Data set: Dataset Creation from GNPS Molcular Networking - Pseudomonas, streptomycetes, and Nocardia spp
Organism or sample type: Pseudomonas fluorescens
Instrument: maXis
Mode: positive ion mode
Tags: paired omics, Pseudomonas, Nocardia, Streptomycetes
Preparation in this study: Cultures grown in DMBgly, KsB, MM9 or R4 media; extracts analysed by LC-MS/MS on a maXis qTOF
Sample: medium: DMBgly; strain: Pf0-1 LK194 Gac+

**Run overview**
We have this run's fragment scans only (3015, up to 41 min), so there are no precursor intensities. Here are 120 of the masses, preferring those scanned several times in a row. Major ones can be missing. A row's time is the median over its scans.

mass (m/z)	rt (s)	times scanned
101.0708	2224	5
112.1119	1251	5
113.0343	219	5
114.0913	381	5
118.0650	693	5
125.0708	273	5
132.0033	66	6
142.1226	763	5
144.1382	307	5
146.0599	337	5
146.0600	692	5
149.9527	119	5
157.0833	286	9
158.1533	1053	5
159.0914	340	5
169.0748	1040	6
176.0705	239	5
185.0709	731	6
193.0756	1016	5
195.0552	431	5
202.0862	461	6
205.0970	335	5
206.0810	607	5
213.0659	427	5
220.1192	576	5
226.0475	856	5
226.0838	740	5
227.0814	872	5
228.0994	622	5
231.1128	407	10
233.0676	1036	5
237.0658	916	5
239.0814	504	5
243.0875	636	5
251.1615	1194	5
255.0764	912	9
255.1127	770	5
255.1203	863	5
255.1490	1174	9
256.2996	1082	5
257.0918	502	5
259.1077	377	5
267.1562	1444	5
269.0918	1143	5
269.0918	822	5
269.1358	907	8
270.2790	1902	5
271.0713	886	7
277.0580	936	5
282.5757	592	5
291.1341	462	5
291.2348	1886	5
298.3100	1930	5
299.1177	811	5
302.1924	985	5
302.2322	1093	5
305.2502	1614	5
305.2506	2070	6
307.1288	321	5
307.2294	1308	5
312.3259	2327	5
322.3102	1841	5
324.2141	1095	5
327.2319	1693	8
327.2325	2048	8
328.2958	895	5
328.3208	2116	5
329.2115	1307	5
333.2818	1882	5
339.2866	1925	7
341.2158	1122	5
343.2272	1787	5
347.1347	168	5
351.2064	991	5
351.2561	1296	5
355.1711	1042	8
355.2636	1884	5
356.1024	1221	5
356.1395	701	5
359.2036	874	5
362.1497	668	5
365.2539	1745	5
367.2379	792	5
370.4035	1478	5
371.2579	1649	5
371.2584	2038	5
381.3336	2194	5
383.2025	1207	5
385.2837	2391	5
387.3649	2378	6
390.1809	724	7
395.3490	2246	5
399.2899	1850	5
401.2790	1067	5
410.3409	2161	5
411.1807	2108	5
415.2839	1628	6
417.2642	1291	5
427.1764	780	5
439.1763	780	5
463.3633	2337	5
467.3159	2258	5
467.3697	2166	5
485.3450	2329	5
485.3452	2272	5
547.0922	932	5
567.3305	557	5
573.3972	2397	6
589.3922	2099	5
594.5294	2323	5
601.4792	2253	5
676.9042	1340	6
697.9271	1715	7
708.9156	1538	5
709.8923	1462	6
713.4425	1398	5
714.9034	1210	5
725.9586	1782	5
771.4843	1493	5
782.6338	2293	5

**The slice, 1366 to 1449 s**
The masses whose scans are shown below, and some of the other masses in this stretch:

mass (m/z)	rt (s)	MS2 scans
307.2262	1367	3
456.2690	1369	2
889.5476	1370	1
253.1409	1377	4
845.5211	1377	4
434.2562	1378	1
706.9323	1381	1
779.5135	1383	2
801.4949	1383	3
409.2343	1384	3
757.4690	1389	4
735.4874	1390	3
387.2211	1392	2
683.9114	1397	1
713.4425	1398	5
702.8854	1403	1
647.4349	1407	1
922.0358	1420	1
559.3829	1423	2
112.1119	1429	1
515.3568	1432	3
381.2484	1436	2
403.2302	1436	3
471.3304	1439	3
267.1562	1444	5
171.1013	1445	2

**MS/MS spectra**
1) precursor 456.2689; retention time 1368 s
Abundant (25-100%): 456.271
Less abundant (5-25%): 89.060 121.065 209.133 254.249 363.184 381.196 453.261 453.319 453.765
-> By mass alone: 121.065 C8H9O+, 89.060 C4H9O2+. Often a marker: 89.060 (polyethylene glycol unit); isomers are possible.

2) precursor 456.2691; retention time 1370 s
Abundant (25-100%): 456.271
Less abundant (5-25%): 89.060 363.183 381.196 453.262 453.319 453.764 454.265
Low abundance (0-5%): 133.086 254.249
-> By mass alone: 133.086 C6H13O3+, 89.060 C4H9O2+. Often a marker: 133.086 (polyethylene glycol unit), 89.060 (polyethylene glycol unit); isomers are possible.

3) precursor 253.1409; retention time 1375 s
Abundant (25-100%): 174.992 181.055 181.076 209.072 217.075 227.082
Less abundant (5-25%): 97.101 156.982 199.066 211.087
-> By mass alone: 97.101 C7H13+.

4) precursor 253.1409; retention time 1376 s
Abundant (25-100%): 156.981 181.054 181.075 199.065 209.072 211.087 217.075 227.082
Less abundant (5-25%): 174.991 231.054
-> No confident match or formula.

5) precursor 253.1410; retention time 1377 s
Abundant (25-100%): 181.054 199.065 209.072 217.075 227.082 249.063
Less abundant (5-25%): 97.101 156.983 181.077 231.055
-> By mass alone: 97.101 C7H13+.

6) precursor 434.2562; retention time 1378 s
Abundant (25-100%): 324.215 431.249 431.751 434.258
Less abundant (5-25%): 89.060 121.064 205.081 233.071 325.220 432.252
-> By mass alone: 89.060 C4H9O2+.

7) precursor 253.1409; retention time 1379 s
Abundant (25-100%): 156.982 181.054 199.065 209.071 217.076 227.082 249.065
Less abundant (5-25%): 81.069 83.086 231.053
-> By mass alone: 83.086 C6H11+, 81.069 C6H9+.

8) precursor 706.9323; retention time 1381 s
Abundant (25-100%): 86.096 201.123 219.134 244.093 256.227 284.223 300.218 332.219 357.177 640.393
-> By mass alone: 86.096 C5H12N+. Often a marker: 86.096 (leucine or isoleucine immonium); isomers are possible.

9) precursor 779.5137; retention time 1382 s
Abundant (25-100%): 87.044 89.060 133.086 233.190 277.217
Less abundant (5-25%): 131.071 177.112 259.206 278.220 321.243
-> [M+H]+ of C40H74O14; best candidate, uncertain: Triton X-100.13, CC(C)(C)CC(C)(C)c1ccc(OCCOCCOCCOCCOCCOCCOCCOCCOCCOCCOCCOCCOCCO)cc1. (p = 0.51). Class: Benzene and substituted derivatives.
Candidates for C40H74O14 [M+H]+, with the chance of each: Triton X-100.13, CC(C)(C)CC(C)(C)c1ccc(OCCOCCOCCOCCOCCOCCOCCOCCOCCOCCOCCOCCOCCO)cc1 0.51 | CCCCCCCCc1ccc(OCCOCCOCCOCCOCCOCCOCCOCCOCCOCCOCCOCCOCCO)cc1 0.05 | something else 0.44
Peak formulas, by exact mass: 87.044: C4H7O2+ | 89.060: C4H9O2+ | 131.071: C6H11O3+ | 133.086: C6H13O3+ | 177.112: C8H17O4+ | 233.190: C16H25O+ | 259.206: C18H27O+ | 277.217: C18H29O2+ | 321.243: C20H33O3+

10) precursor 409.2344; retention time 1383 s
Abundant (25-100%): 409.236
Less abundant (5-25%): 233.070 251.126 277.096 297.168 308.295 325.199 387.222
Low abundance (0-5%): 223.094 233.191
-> Unknown.

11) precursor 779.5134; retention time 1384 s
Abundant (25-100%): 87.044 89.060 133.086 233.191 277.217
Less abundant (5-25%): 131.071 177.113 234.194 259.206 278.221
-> [M+H]+ of C40H74O14; best candidate, uncertain: Triton X-100.13, CC(C)(C)CC(C)(C)c1ccc(OCCOCCOCCOCCOCCOCCOCCOCCOCCOCCOCCOCCOCCO)cc1. (p = 0.50). Class: Benzene and substituted derivatives.
Candidates for C40H74O14 [M+H]+, with the chance of each: Triton X-100.13, CC(C)(C)CC(C)(C)c1ccc(OCCOCCOCCOCCOCCOCCOCCOCCOCCOCCOCCOCCOCCO)cc1 0.50 | CCCCCCCCc1ccc(OCCOCCOCCOCCOCCOCCOCCOCCOCCOCCOCCOCCOCCO)cc1 0.05 | something else 0.45
Peak formulas, by exact mass: 87.044: C4H7O2+ | 89.060: C4H9O2+ | 131.071: C6H11O3+ | 133.086: C6H13O3+ | 177.113: C8H17O4+ | 233.191: C16H25O+ | 259.206: C18H27O+ | 277.217: C18H29O2+

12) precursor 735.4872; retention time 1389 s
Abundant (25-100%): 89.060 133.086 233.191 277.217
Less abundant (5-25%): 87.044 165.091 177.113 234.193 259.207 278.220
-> [M+H]+ of C38H70O13; a weak lead is CCCCCCCCc1ccc(OCCOCCOCCOCCOCCOCCOCCOCCOCCOCCOCCOCCO)cc1 or something close to it. (p = 0.51).
Peak formulas, by exact mass: 87.044: C4H7O2+ | 89.060: C4H9O2+ | 133.086: C6H13O3+ | 165.091: C10H13O2+ | 177.113: C8H17O4+ | 233.191: C16H25O+ | 259.207: C18H27O+ | 277.217: C18H29O2+

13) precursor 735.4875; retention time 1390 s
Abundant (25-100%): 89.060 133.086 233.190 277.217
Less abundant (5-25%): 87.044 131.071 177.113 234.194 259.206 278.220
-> [M+H]+ of C38H70O13; a weak lead is CCCCCCCCc1ccc(OCCOCCOCCOCCOCCOCCOCCOCCOCCOCCOCCOCCO)cc1 or something close to it. (p = 0.51).
Peak formulas, by exact mass: 87.044: C4H7O2+ | 89.060: C4H9O2+ | 131.071: C6H11O3+ | 133.086: C6H13O3+ | 177.113: C8H17O4+ | 233.190: C16H25O+ | 259.206: C18H27O+ | 277.217: C18H29O2+

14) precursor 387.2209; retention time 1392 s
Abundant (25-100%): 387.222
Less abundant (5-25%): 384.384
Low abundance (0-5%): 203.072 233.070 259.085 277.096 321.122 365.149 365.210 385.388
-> Unassigned.

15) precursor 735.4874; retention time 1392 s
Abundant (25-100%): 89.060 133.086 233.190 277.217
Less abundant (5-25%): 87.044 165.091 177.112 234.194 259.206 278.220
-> [M+H]+ of C38H70O13; a weak lead is CCCCCCCCc1ccc(OCCOCCOCCOCCOCCOCCOCCOCCOCCOCCOCCOCCO)cc1 or something close to it. (p = 0.51).
Peak formulas, by exact mass: 87.044: C4H7O2+ | 89.060: C4H9O2+ | 133.086: C6H13O3+ | 165.091: C10H13O2+ | 177.112: C8H17O4+ | 233.190: C16H25O+ | 259.206: C18H27O+ | 277.217: C18H29O2+

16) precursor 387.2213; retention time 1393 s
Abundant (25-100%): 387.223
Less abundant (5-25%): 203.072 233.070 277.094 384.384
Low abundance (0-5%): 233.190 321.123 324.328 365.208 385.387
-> No annotation.

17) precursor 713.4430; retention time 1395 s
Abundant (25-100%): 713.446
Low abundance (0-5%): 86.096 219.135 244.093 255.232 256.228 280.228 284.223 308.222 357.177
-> By mass alone: 86.096 C5H12N+. Often a marker: 86.096 (leucine or isoleucine immonium); isomers are possible.

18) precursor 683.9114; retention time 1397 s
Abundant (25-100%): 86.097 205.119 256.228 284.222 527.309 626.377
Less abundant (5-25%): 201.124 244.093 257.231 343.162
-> By mass alone: 86.097 C5H12N+. Often a marker: 86.097 (leucine or isoleucine immonium); isomers are possible.

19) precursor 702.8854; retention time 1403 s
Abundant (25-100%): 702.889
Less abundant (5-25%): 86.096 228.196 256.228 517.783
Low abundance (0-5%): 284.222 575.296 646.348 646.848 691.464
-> By mass alone: 86.096 C5H12N+. Often a marker: 86.096 (leucine or isoleucine immonium); isomers are possible.

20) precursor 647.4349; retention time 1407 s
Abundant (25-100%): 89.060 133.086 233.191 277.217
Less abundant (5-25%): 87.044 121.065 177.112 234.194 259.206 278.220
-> The ion is C34H63O11+. (p = 0.93).
Peak formulas, by exact mass: 87.044: C4H7O2+ | 89.060: C4H9O2+ | 121.065: C8H9O+ | 133.086: C6H13O3+ | 177.112: C8H17O4+ | 233.191: C16H25O+ | 259.206: C18H27O+ | 277.217: C18H29O2+

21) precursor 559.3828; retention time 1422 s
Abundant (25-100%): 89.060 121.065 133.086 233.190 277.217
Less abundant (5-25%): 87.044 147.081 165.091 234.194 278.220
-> [M+H]+ of C30H54O9; best candidate, uncertain: Anapoe-X-114, CC(C)(C)CC(C)(C)c1ccc(OCCOCCOCCOCCOCCOCCOCCOCCO)cc1. (p = 0.68). Class: Benzene and substituted derivatives.
Candidates for C30H54O9 [M+H]+, with the chance of each: Anapoe-X-114, CC(C)(C)CC(C)(C)c1ccc(OCCOCCOCCOCCOCCOCCOCCOCCO)cc1 0.68 | something else 0.32
Peak formulas, by exact mass: 87.044: C4H7O2+ | 89.060: C4H9O2+ | 121.065: C8H9O+ | 133.086: C6H13O3+ | 147.081: C10H11O+ | 165.091: C10H13O2+ | 233.190: C16H25O+ | 277.217: C18H29O2+

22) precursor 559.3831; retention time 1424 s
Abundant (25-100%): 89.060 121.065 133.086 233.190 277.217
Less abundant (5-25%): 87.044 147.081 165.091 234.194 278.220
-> [M+H]+ of C30H54O9; best candidate, uncertain: Anapoe-X-114, CC(C)(C)CC(C)(C)c1ccc(OCCOCCOCCOCCOCCOCCOCCOCCO)cc1. (p = 0.68). Class: Benzene and substituted derivatives.
Candidates for C30H54O9 [M+H]+, with the chance of each: Anapoe-X-114, CC(C)(C)CC(C)(C)c1ccc(OCCOCCOCCOCCOCCOCCOCCOCCO)cc1 0.68 | something else 0.32
Peak formulas, by exact mass: 87.044: C4H7O2+ | 89.060: C4H9O2+ | 121.065: C8H9O+ | 133.086: C6H13O3+ | 147.081: C10H11O+ | 165.091: C10H13O2+ | 233.190: C16H25O+ | 277.217: C18H29O2+

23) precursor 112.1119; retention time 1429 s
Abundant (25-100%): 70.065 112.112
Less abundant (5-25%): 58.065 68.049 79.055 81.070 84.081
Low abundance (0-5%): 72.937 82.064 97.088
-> C7H14N+; most likely C7H13N as [M+H]+. No structure assigned. (p = 0.86).
Peak formulas, by exact mass: 58.065: C3H8N+ (C4H6 lost) | 68.049: C4H6N+ (C3H8 lost) | 70.065: C4H8N+ (C3H6 lost) | 81.070: C6H9+ (CH5N lost) | 82.064: C5H8N+ (C2H6 lost) | 84.081: C5H10N+ (C2H4 lost) | 112.112: C7H14N+ (precursor)

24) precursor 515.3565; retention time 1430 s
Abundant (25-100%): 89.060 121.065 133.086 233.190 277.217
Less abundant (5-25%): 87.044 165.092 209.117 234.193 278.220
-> [M+H]+ of C28H50O8, probably CC(C)(C)CC(C)(C)c1ccc(OCCOCCOCCOCCOCCOCCOCCO)cc1. (p = 0.70). Class: Benzene and substituted derivatives.
Candidates for C28H50O8 [M+H]+, with the chance of each: CC(C)(C)CC(C)(C)c1ccc(OCCOCCOCCOCCOCCOCCOCCO)cc1 0.70 | something else 0.30
Peak formulas, by exact mass: 87.044: C4H7O2+ | 121.065: C8H9O+ | 165.092: C10H13O2+ | 209.117: C12H17O3+ | 233.190: C16H25O+ from *CCOc1ccc(C(C)(C)CC(C)(C)C)cc1 | 277.217: C18H29O2+ from *CCOCCOc1ccc(C(C)(C)CC(C)(C)C)cc1

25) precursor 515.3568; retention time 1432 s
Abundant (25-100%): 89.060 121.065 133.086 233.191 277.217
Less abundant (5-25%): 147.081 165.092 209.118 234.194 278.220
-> [M+H]+ of C28H50O8, probably CC(C)(C)CC(C)(C)c1ccc(OCCOCCOCCOCCOCCOCCOCCO)cc1. (p = 0.70). Class: Benzene and substituted derivatives.
Candidates for C28H50O8 [M+H]+, with the chance of each: CC(C)(C)CC(C)(C)c1ccc(OCCOCCOCCOCCOCCOCCOCCO)cc1 0.70 | something else 0.30
Peak formulas, by exact mass: 121.065: C8H9O+ | 147.081: C10H11O+ | 165.092: C10H13O2+ | 209.118: C12H17O3+ | 233.191: C16H25O+ from *CCOc1ccc(C(C)(C)CC(C)(C)C)cc1 | 277.217: C18H29O2+ from *CCOCCOc1ccc(C(C)(C)CC(C)(C)C)cc1

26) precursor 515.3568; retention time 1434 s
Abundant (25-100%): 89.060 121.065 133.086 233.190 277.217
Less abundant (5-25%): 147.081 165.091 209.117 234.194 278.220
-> [M+H]+ of C28H50O8, probably CC(C)(C)CC(C)(C)c1ccc(OCCOCCOCCOCCOCCOCCOCCO)cc1. (p = 0.70). Class: Benzene and substituted derivatives.
Candidates for C28H50O8 [M+H]+, with the chance of each: CC(C)(C)CC(C)(C)c1ccc(OCCOCCOCCOCCOCCOCCOCCO)cc1 0.70 | something else 0.30
Peak formulas, by exact mass: 121.065: C8H9O+ | 147.081: C10H11O+ | 165.091: C10H13O2+ | 209.117: C12H17O3+ | 233.190: C16H25O+ from *CCOc1ccc(C(C)(C)CC(C)(C)C)cc1 | 277.217: C18H29O2+ from *CCOCCOc1ccc(C(C)(C)CC(C)(C)C)cc1

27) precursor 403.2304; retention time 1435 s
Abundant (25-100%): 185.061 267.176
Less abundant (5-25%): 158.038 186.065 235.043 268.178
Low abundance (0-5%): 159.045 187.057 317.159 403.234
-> Ion formula probably C19H40NaO3S2+. (p = 0.54).
Peak formulas, by exact mass: 235.043: C7H16NaO3S2+ | 267.176: C14H28NaOS+ | 403.234: C19H40NaO3S2+ (precursor)

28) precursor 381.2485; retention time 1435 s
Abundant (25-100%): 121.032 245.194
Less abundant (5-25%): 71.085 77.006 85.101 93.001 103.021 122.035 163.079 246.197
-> By mass alone: 85.101 C6H13+, 71.085 C5H11+.

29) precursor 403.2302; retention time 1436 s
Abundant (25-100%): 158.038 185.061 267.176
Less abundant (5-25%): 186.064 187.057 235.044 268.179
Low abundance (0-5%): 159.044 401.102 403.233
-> Ion formula probably C19H40NaO3S2+. (p = 0.54).
Peak formulas, by exact mass: 235.044: C7H16NaO3S2+ | 267.176: C14H28NaOS+ | 403.233: C19H40NaO3S2+ (precursor)

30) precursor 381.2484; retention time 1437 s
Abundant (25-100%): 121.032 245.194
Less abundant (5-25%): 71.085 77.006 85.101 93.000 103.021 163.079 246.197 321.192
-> By mass alone: 85.101 C6H13+, 71.085 C5H11+. Ranked ion formulas (unconfirmed): C19H41O3S2+, score 0.44.

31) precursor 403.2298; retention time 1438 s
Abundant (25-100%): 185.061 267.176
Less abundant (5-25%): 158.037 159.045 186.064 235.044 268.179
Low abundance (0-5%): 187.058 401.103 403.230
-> Ion formula probably C19H40NaO3S2+. (p = 0.54).
Peak formulas, by exact mass: 185.061: C7H14NaO2S+ | 235.044: C7H16NaO3S2+ | 267.176: C14H28NaOS+ | 403.230: C19H40NaO3S2+ (precursor)

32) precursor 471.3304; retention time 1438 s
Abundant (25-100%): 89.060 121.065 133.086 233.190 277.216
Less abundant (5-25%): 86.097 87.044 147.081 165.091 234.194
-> By mass alone: 121.065 C8H9O+, 89.060 C4H9O2+, 87.044 C4H7O2+, 86.097 C5H12N+. Often a marker: 89.060 (polyethylene glycol unit); isomers are possible.

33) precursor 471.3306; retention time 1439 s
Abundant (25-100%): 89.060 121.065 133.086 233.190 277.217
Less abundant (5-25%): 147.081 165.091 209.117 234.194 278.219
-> [M+H]+ of C26H46O7; best candidate, uncertain: CC(C)(C)CC(C)(C)c1ccc(OCCOCCOCCOCCOCCOCCO)cc1. (p = 0.56).
Candidates for C26H46O7 [M+H]+, with the chance of each: CC(C)(C)CC(C)(C)c1ccc(OCCOCCOCCOCCOCCOCCO)cc1 0.56 | CCCCCCCCc1ccc(OCCOCCOCCOCCOCCOCCO)cc1 0.09 | something else 0.35
Peak formulas, by exact mass: 121.065: C8H9O+ | 147.081: C10H11O+ | 165.091: C10H13O2+ | 209.117: C12H17O3+ | 233.190: C16H25O+ | 277.217: C18H29O2+

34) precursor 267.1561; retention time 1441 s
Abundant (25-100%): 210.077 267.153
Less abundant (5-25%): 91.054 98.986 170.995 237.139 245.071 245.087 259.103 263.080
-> Not annotated.

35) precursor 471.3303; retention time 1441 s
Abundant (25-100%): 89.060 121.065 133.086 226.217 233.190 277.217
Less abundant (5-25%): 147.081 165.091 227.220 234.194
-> [M+H]+ of C26H46O7; best candidate, uncertain: CC(C)(C)CC(C)(C)c1ccc(OCCOCCOCCOCCOCCOCCO)cc1. (p = 0.54).
Candidates for C26H46O7 [M+H]+, with the chance of each: CC(C)(C)CC(C)(C)c1ccc(OCCOCCOCCOCCOCCOCCO)cc1 0.54 | CCCCCCCCc1ccc(OCCOCCOCCOCCOCCOCCO)cc1 0.09 | something else 0.37
Peak formulas, by exact mass: 121.065: C8H9O+ | 147.081: C10H11O+ | 165.091: C10H13O2+ | 233.190: C16H25O+ | 277.217: C18H29O2+

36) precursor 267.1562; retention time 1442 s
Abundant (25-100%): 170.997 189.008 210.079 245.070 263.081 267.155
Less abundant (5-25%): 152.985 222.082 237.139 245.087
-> Unassigned.

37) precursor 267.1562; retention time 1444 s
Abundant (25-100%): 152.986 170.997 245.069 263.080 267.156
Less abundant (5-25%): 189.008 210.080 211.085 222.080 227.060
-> No confident match or formula.

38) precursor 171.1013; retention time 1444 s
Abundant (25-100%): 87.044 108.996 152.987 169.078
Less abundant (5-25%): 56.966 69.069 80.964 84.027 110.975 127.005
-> By mass alone: 87.044 C4H7O2+, 69.069 C5H9+.

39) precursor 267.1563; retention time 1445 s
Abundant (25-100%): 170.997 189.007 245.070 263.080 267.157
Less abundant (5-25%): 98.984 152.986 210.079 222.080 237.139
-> Unknown.

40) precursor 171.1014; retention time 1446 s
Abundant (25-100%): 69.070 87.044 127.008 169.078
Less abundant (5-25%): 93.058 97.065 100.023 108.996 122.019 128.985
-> C9H15O3+; most likely C9H14O3 as [M+H]+. No structure assigned. Some main peaks are unassigned, so the spectrum may be mixed.

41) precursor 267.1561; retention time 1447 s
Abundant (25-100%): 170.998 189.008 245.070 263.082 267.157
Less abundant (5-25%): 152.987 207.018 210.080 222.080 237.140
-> Not annotated.

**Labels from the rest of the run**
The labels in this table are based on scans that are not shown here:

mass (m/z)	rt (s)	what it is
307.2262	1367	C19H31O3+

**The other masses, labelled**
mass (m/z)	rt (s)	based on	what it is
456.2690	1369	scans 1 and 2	unlabelled
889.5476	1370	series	probably an ethoxylated polymer, in a series with steps of C2H4O
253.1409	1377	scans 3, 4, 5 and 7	unlabelled
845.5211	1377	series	probably an ethoxylated polymer, in a series with steps of C2H4O
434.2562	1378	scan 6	unlabelled
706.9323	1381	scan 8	unlabelled
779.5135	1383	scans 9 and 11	tentatively Triton X-100.13, C40H74O14 [M+H]+, usually a lab contaminant
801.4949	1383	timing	probably [M+Na]+ of the molecule that gives 779.5135 (tentatively Triton X-100.13), usually a lab contaminant
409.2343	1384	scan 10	unlabelled
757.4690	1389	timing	probably [M+Na]+ of the molecule that gives 735.4874 (C38H70O13), usually a lab contaminant
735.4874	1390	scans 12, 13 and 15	tentatively CCCCCCCCc1ccc(OCCOCCOCCOCCOCCOCCOCCOCCOCCOCCOCCOCCO)cc1 or an isomer, C38H70O13 [M+H]+, usually a lab contaminant
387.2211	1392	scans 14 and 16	unlabelled
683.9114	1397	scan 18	unlabelled
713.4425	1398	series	probably an ethoxylated polymer, in a series with steps of C2H4O
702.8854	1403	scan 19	unlabelled
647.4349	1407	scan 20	C34H63O11+
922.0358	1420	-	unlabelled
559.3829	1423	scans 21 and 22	tentatively Anapoe-X-114, C30H54O9 [M+H]+, usually a lab contaminant
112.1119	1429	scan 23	probably C7H13N [M+H]+
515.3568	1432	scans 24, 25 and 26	likely CC(C)(C)CC(C)(C)c1ccc(OCCOCCOCCOCCOCCOCCOCCO)cc1, C28H50O8 [M+H]+, usually a lab contaminant
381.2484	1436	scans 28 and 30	unlabelled
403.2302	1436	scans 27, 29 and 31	tentatively C19H40NaO3S2+
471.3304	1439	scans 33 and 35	tentatively CC(C)(C)CC(C)(C)c1ccc(OCCOCCOCCOCCOCCOCCO)cc1, C26H46O7 [M+H]+, usually a lab contaminant
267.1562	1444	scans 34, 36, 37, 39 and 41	unlabelled
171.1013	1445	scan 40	probably C9H14O3 [M+H]+ (the spectrum may be mixed)

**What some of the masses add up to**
- At 1383 s, 2 masses probably come from one molecule, tentatively Triton X-100.13 (C40H74O14), usually a lab contaminant: 779.5135 [M+H]+ and 801.4949 [M+Na]+.
- At 1390 s, 2 masses probably come from one molecule, tentatively CCCCCCCCc1ccc(OCCOCCOCCOCCOCCOCCOCCOCCOCCOCCOCCOCCO)cc1 or an isomer (C38H70O13), usually a lab contaminant: 735.4874 [M+H]+ and 757.4690 [M+Na]+.